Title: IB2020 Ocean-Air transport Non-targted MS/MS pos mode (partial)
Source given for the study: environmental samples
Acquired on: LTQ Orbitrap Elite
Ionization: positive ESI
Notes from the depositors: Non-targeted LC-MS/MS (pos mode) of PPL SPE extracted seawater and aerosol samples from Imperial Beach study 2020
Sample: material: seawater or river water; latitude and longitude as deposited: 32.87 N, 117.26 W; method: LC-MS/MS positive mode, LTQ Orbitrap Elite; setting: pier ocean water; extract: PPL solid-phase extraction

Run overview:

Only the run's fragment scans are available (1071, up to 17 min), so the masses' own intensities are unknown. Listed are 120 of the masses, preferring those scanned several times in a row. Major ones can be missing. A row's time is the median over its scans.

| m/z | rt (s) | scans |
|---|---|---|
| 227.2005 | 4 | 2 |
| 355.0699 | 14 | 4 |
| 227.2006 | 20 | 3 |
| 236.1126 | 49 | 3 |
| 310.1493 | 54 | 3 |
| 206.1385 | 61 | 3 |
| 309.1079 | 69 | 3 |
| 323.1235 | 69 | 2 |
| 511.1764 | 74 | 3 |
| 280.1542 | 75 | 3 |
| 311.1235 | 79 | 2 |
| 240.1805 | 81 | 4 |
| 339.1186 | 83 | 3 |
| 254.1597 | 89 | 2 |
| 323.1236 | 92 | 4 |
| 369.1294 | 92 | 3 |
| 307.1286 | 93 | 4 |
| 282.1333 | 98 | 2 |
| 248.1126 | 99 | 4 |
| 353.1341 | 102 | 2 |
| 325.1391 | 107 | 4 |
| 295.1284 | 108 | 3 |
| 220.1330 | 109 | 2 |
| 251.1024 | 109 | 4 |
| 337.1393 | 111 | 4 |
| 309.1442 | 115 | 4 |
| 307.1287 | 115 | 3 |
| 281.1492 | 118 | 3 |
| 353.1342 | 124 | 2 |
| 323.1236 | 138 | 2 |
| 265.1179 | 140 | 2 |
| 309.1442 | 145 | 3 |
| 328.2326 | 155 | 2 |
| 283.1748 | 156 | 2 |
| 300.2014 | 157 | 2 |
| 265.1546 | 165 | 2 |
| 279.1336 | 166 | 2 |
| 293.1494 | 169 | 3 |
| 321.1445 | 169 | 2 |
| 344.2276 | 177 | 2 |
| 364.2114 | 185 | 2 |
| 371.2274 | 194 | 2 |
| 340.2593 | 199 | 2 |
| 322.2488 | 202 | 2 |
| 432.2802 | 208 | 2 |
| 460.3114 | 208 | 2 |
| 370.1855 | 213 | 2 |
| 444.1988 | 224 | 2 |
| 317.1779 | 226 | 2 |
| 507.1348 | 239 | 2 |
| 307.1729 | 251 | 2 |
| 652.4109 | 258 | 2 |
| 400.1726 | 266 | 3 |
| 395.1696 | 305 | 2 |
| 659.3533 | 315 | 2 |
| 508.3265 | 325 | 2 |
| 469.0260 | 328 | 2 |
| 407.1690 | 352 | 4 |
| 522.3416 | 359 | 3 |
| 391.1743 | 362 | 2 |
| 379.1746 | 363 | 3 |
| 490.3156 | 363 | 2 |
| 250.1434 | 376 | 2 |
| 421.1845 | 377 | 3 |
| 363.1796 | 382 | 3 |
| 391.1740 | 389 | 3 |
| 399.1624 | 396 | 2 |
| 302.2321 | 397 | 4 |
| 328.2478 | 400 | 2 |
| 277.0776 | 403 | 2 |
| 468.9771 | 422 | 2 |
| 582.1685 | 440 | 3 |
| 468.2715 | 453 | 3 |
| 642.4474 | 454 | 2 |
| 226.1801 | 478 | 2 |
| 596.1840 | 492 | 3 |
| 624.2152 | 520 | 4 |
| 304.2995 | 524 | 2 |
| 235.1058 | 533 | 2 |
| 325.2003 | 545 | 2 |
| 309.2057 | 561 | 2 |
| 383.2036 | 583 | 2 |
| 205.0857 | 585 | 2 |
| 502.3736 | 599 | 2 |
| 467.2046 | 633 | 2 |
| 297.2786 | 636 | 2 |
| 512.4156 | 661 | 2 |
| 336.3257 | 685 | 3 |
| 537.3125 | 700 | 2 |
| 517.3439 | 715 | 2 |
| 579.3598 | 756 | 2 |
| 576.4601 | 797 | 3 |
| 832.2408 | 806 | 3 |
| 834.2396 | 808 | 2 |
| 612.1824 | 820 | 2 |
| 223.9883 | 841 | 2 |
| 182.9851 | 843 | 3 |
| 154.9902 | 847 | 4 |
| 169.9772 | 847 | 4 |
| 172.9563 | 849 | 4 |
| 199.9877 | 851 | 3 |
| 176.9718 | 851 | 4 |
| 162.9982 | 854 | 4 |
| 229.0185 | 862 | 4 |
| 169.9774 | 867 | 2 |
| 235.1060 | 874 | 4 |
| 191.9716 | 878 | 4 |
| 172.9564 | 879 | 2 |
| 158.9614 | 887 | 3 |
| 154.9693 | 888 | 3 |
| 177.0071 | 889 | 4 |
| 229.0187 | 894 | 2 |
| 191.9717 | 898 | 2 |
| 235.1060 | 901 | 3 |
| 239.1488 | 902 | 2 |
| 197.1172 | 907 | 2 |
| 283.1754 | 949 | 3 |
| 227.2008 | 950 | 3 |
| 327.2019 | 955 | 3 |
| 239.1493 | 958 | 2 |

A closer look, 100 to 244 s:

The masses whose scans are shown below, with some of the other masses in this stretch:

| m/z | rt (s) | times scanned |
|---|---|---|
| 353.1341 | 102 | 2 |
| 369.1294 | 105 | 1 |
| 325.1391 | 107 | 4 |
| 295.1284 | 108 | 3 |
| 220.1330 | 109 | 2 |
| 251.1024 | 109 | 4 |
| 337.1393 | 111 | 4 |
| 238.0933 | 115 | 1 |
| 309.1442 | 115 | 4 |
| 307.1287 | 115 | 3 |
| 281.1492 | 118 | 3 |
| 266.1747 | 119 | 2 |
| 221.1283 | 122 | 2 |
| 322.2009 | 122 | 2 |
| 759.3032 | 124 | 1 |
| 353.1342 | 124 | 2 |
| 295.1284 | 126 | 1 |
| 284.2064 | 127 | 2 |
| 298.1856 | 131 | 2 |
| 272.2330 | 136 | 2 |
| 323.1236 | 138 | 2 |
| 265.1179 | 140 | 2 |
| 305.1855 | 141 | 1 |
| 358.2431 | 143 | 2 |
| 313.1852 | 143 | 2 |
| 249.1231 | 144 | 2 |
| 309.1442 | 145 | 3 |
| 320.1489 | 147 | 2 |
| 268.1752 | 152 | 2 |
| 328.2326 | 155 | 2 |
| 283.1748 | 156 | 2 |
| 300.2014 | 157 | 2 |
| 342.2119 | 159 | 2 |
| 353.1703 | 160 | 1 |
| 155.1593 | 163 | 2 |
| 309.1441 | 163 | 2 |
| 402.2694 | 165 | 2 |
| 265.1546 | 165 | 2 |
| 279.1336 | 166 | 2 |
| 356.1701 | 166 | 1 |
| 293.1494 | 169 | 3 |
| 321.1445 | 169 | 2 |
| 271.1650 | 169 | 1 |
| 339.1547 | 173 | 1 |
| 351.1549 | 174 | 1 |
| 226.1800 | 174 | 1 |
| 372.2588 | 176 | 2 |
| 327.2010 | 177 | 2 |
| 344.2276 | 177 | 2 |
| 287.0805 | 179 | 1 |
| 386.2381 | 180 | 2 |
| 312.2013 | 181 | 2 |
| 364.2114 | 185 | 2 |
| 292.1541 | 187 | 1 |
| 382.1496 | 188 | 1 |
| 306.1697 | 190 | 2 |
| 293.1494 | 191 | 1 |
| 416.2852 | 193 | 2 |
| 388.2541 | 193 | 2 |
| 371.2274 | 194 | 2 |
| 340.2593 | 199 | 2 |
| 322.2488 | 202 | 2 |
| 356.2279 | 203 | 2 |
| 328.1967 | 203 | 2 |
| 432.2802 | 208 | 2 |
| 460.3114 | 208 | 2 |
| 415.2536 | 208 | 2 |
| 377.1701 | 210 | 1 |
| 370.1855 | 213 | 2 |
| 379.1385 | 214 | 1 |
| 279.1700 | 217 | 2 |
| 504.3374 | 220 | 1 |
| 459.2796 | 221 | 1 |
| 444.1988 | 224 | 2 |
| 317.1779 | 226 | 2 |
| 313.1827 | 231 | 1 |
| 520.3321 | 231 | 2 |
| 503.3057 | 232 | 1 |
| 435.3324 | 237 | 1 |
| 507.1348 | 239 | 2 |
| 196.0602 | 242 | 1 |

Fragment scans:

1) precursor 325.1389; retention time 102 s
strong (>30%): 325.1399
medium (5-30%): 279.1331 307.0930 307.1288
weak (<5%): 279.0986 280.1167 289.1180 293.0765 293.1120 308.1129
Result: Mass differences fit CH4O to 293.1120, CH3NO to 280.1167, CH2O2 to 279.1331. No confident formula. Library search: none.

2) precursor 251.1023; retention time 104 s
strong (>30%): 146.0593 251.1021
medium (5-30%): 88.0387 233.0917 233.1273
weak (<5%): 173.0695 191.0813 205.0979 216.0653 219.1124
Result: Mass differences fit H2O to 233.0917. Likely formula C12H14N2O4 ([M+H]+, ion C12H15N2O4+).
Possible structures for C12H14N2O4 [M+H]+ (probability):
- COC(=O)C(N)CC1(O)C(=O)Nc2ccccc21 (in silico): 0.10
- not listed: 0.90

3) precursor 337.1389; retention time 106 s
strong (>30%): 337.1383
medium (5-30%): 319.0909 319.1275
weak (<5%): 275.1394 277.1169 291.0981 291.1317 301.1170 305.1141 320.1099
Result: Mass differences fit NH3 to 320.1099, H2O to 319.1275, 2 H2O to 301.1170, CH2O2 to 291.1317. Ion formula probably C16H21N2O6+.

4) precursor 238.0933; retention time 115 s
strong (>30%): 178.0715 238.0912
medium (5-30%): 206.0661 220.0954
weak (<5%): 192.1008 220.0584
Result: Ion formula probably C9H12N5O3+.
Possible structures for C9H11N5O3 [M+H]+ (probability):
- COC(=O)C(C)Nc1nc2nc[nH]c2c(=O)[nH]1 (in silico): 0.14
- not listed: 0.86

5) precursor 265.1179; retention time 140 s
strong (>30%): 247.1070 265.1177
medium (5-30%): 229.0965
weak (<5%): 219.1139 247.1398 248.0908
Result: Likely formula C13H16N2O4 ([M+H]+, ion C13H17N2O4+).

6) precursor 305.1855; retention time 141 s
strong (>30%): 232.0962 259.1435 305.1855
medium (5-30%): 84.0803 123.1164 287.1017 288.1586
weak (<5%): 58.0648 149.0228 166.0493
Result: Likely formula C17H24N2O3 ([M+H]+, ion C17H25N2O3+).
Possible structures for C17H24N2O3 [M+H]+ (probability):
- CC1(C)CC(NC(=O)c2ccc3c(c2)OCO3)CC(C)(C)N1: 0.07
- CC1(C)CC(NC(=O)c2ccccc2C(=O)O)CC(C)(C)N1: 0.04
- not listed: 0.89

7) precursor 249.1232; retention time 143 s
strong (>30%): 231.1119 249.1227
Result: Composition C13H17N2O3+; not identified further.

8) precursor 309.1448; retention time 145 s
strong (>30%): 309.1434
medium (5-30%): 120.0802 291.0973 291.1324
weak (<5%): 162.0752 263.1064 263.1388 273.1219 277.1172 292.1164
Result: Composition C15H21N2O5+; not identified further.

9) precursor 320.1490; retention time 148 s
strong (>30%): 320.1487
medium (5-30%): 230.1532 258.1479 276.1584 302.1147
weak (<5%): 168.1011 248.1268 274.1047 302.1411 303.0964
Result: Composition C17H22NO5+; not identified further.

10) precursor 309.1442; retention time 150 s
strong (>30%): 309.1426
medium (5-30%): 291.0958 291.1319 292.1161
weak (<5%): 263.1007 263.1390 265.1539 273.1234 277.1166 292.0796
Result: Composition C15H21N2O5+; not identified further.

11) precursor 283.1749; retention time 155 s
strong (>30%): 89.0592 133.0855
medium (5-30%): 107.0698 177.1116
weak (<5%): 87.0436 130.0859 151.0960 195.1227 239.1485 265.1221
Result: Putatively Hexaethylene glycol (C12H26O7, [M+H]+): OCCOCCOCCOCCOCCOCCO. Compound class: Organic oxygen compounds > Organooxygen compounds.

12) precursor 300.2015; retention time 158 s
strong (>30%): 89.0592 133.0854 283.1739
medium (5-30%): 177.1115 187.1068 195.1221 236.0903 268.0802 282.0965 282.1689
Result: Appears at about the same time as scan 11, and the two masses fit one molecule, C12H26O7, as [M+H]+ there and [M+NH4]+ here. [M+NH4]+ of C12H26O7: Hexaethylene glycol, OCCOCCOCCOCCOCCOCCO. Likely class: Organooxygen compounds.
Possible structures for C12H26O7 [M+NH4]+ (probability):
- Hexaethylene glycol, OCCOCCOCCOCCOCCOCCO: 0.91
- not listed: 0.09

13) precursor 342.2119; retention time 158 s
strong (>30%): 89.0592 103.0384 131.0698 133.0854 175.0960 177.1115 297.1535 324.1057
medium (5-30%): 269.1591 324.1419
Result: Likely formula C14H28O8 ([M+NH4]+, ion C14H32NO8+).

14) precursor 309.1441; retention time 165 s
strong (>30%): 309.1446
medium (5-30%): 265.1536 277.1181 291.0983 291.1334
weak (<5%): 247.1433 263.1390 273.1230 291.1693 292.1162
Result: Composition C15H21N2O5+; not identified further.

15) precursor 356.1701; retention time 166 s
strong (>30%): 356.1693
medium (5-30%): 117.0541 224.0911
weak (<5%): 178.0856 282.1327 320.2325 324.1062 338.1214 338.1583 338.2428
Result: Likely formula C17H25NO7 ([M+H]+, ion C17H26NO7+).

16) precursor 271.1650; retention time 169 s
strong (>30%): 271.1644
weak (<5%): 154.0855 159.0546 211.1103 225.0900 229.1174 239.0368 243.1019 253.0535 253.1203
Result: Mass differences fit C3H6 to 229.1174. Ion formula probably C13H23N2O4+. The call may need more than this one scan.

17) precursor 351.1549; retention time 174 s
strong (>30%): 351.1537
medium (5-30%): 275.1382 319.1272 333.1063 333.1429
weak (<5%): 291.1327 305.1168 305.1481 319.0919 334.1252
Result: Ion formula probably C17H23N2O6+.

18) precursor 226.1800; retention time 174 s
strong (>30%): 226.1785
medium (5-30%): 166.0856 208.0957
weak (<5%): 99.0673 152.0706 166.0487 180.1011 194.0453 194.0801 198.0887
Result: Ion formula probably C13H24NO2+. The call may need more than this one scan.

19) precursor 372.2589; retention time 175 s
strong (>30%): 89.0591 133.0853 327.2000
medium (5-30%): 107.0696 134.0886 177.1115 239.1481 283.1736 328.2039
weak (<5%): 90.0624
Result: Likely formula C16H34O8 ([M+NH4]+, ion C16H38NO8+).

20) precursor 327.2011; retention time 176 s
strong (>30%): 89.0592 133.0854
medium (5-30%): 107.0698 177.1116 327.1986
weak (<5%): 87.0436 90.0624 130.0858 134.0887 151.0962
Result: Composition C14H31O8+; not identified further.

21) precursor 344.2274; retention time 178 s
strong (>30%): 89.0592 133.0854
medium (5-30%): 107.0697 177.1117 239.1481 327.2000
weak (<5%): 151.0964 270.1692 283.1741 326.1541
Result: [M+NH4]+ of C14H30O8: heptaethylene glycol, OCCOCCOCCOCCOCCOCCOCCO. Likely class: Organooxygen compounds.
Possible structures for C14H30O8 [M+NH4]+ (probability):
- heptaethylene glycol, OCCOCCOCCOCCOCCOCCOCCO: 0.94
- not listed: 0.06

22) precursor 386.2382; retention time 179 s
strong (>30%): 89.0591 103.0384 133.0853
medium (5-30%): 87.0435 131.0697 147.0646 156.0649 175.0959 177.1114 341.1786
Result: Composition C16H36NO9+; not identified further.

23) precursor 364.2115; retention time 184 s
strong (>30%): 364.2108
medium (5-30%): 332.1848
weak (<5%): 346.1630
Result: Composition C20H30NO5+; not identified further.

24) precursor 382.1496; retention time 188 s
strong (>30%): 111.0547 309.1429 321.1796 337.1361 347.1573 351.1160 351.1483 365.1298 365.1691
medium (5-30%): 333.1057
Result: Likely metal adduct ion.

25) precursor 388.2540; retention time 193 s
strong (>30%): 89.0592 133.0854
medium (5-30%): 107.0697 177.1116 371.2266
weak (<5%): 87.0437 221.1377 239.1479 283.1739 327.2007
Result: [M+NH4]+ of C16H34O9: Octaethylene glycol, OCCOCCOCCOCCOCCOCCOCCOCCO. Likely class: Organooxygen compounds.
Possible structures for C16H34O9 [M+NH4]+ (probability):
- Octaethylene glycol, OCCOCCOCCOCCOCCOCCOCCOCCO: 0.90
- not listed: 0.10

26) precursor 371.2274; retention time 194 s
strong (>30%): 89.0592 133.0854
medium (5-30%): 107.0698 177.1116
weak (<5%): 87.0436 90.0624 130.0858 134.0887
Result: Comes out with scan 25, and the two masses fit one molecule, C16H34O9, as [M+NH4]+ there and [M+H]+ here. The ion is then C16H35O9+.

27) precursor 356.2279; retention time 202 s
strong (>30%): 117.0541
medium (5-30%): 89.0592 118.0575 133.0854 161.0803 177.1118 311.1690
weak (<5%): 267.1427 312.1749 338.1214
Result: Likely formula C15H30O8 ([M+NH4]+, ion C15H34NO8+).

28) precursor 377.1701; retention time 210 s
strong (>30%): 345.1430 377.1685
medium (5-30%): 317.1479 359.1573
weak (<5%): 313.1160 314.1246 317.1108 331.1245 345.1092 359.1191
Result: Likely formula C19H24N2O6 ([M+H]+, ion C19H25N2O6+).

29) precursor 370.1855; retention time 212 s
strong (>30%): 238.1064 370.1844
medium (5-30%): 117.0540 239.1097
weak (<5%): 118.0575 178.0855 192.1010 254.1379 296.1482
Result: Ion formula probably C18H28NO7+.

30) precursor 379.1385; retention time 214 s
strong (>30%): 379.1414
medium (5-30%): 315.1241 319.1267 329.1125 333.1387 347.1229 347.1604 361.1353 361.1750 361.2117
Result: Ion formula probably C19H23O8+. A better scan would help confirm this.

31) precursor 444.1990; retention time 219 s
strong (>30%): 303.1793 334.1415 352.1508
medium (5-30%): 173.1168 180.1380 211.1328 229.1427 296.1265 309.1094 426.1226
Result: Mass differences fit C2H8NO4P to 303.1793. By mass alone: 173.1168 C9H17O3+. No confident formula. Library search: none.

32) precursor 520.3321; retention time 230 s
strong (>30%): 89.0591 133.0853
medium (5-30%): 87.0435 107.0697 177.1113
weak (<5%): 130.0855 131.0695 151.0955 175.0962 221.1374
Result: undecaethylene glycol, C22H46O12, [M+NH4]+, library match (level 2). SMILES OCCOCCOCCOCCOCCOCCOCCOCCOCCOCCOCCO

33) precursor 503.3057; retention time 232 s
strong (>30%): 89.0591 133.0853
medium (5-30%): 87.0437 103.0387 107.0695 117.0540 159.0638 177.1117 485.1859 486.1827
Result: Appears at about the same time as scan 32, and together they fit one molecule, C22H46O12, as [M+NH4]+ there and [M+H]+ here. undecaethylene glycol, OCCOCCOCCOCCOCCOCCOCCOCCOCCOCCOCCO or a close isomer (C22H46O12, [M+H]+). Likely class: Organooxygen compounds.
Possible structures for C22H46O12 [M+H]+ (probability):
- undecaethylene glycol, OCCOCCOCCOCCOCCOCCOCCOCCOCCOCCOCCO: 0.48
- not listed: 0.52

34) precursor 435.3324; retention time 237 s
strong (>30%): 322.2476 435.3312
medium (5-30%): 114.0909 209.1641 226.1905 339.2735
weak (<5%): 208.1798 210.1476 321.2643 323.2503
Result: Ion formula probably C24H43N4O3+.

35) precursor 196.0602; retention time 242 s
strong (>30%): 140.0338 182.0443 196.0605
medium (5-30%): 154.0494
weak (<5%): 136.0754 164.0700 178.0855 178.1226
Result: Composition C9H10NO4+; not identified further. Likely class: Pyridines and derivatives.

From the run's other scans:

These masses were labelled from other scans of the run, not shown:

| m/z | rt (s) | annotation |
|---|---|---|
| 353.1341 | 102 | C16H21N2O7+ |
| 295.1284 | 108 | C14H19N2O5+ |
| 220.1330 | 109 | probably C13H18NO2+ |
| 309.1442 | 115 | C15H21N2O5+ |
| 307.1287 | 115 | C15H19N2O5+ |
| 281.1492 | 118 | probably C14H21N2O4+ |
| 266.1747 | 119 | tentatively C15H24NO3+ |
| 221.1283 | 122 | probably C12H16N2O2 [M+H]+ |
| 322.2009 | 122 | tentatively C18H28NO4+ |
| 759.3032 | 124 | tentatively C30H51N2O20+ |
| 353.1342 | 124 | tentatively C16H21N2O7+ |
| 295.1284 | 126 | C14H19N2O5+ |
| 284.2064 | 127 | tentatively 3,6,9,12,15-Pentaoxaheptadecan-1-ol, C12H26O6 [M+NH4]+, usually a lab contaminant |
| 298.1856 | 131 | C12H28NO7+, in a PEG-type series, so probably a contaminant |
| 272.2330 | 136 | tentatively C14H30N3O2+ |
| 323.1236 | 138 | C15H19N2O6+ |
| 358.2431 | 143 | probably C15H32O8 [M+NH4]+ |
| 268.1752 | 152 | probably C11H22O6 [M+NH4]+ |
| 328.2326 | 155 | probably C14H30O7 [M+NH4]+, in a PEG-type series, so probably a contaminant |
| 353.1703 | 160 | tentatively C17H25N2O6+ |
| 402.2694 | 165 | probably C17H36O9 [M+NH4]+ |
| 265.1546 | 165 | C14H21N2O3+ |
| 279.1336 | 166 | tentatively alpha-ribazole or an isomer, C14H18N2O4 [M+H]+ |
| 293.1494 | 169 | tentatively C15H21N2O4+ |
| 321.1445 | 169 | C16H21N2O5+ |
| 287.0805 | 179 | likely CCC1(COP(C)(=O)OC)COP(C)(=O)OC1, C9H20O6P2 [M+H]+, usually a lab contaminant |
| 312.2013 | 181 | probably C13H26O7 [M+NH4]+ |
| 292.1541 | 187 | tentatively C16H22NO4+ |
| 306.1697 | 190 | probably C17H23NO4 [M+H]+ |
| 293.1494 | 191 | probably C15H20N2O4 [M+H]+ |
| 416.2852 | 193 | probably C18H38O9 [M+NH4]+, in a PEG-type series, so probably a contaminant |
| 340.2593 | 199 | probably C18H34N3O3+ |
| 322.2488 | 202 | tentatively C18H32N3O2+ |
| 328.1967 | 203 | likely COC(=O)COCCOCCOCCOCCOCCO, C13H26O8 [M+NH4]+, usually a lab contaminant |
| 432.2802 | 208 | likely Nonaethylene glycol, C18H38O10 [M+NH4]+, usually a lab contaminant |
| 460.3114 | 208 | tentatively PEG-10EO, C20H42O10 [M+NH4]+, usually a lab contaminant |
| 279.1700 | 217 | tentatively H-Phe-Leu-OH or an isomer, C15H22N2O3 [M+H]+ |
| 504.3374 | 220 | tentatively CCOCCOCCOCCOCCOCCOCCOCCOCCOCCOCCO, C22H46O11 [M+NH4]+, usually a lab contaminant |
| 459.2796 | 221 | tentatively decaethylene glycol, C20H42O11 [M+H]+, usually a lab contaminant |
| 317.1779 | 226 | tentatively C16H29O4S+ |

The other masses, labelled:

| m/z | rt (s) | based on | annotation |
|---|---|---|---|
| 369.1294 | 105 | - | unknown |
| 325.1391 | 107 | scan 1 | unknown |
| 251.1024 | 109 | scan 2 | probably C12H14N2O4 [M+H]+ |
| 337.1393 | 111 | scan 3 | tentatively C16H21N2O6+ |
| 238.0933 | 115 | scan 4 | tentatively C9H12N5O3+ |
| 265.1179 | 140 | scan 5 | probably C13H16N2O4 [M+H]+ |
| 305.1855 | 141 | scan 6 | probably C17H24N2O3 [M+H]+ |
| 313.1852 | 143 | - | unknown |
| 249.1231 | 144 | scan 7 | C13H17N2O3+ |
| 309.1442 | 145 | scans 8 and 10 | C15H21N2O5+ |
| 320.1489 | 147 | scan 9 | C17H22NO5+ |
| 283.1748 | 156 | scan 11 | putatively Hexaethylene glycol, C12H26O7 [M+H]+, usually a lab contaminant |
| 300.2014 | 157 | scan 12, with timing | probably [M+NH4]+ of the molecule that gives 283.1748 (putatively Hexaethylene glycol), usually a lab contaminant |
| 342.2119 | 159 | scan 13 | probably C14H28O8 [M+NH4]+, in a PEG-type series, so probably a contaminant |
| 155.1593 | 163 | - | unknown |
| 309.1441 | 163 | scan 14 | C15H21N2O5+ |
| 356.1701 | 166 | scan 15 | probably C17H25NO7 [M+H]+ |
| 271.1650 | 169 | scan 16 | tentatively C13H23N2O4+ |
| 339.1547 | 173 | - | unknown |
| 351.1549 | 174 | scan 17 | tentatively C17H23N2O6+ |
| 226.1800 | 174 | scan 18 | tentatively C13H24NO2+ |
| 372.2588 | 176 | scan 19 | probably C16H34O8 [M+NH4]+, in a PEG-type series, so probably a contaminant |
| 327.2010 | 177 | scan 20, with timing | probably [M+H]+ of the molecule that gives 344.2276 (heptaethylene glycol), usually a lab contaminant |
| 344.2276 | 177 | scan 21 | heptaethylene glycol, C14H30O8 [M+NH4]+, usually a lab contaminant |
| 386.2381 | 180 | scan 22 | C16H36NO9+, in a PEG-type series, so probably a contaminant |
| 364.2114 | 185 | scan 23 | C20H30NO5+ |
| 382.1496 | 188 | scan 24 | probably a metal adduct ion |
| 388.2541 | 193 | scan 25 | Octaethylene glycol, C16H34O9 [M+NH4]+, usually a lab contaminant |
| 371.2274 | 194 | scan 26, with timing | probably [M+H]+ of the molecule that gives 388.2541 (Octaethylene glycol), usually a lab contaminant |
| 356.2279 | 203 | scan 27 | probably C15H30O8 [M+NH4]+ |
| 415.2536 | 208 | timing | probably [M+H]+ of the molecule that gives 432.2802 (likely Nonaethylene glycol), usually a lab contaminant |
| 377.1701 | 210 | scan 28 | probably C19H24N2O6 [M+H]+ |
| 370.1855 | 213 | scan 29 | tentatively C18H28NO7+ |
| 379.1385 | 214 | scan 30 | tentatively C19H23O8+ |
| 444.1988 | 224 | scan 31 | unknown |
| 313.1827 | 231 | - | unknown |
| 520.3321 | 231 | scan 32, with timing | probably [M+NH4]+ of the molecule that gives 503.3057 (undecaethylene glycol or an isomer), usually a lab contaminant |
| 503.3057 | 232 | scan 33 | undecaethylene glycol or an isomer, C22H46O12 [M+H]+, usually a lab contaminant |
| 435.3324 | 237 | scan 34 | tentatively C24H43N4O3+ |
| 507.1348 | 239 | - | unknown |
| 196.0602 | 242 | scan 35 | C9H10NO4+ |

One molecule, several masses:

- At 156 s, 2 masses probably come from one molecule, putatively Hexaethylene glycol (C12H26O7), usually a lab contaminant: 283.1748 [M+H]+ and 300.2014 [M+NH4]+.
- At 177 s, 2 masses probably come from one molecule, heptaethylene glycol (C14H30O8), usually a lab contaminant: 344.2276 [M+NH4]+ and 327.2010 [M+H]+.
- At 193 s, 2 masses probably come from one molecule, Octaethylene glycol (C16H34O9), usually a lab contaminant: 388.2541 [M+NH4]+ and 371.2274 [M+H]+.
- At 208 s, 2 masses probably come from one molecule, likely Nonaethylene glycol (C18H38O10), usually a lab contaminant: 432.2802 [M+NH4]+ and 415.2536 [M+H]+.
- At 232 s, 2 masses probably come from one molecule, undecaethylene glycol or an isomer (C22H46O12), usually a lab contaminant: 503.3057 [M+H]+ and 520.3321 [M+NH4]+.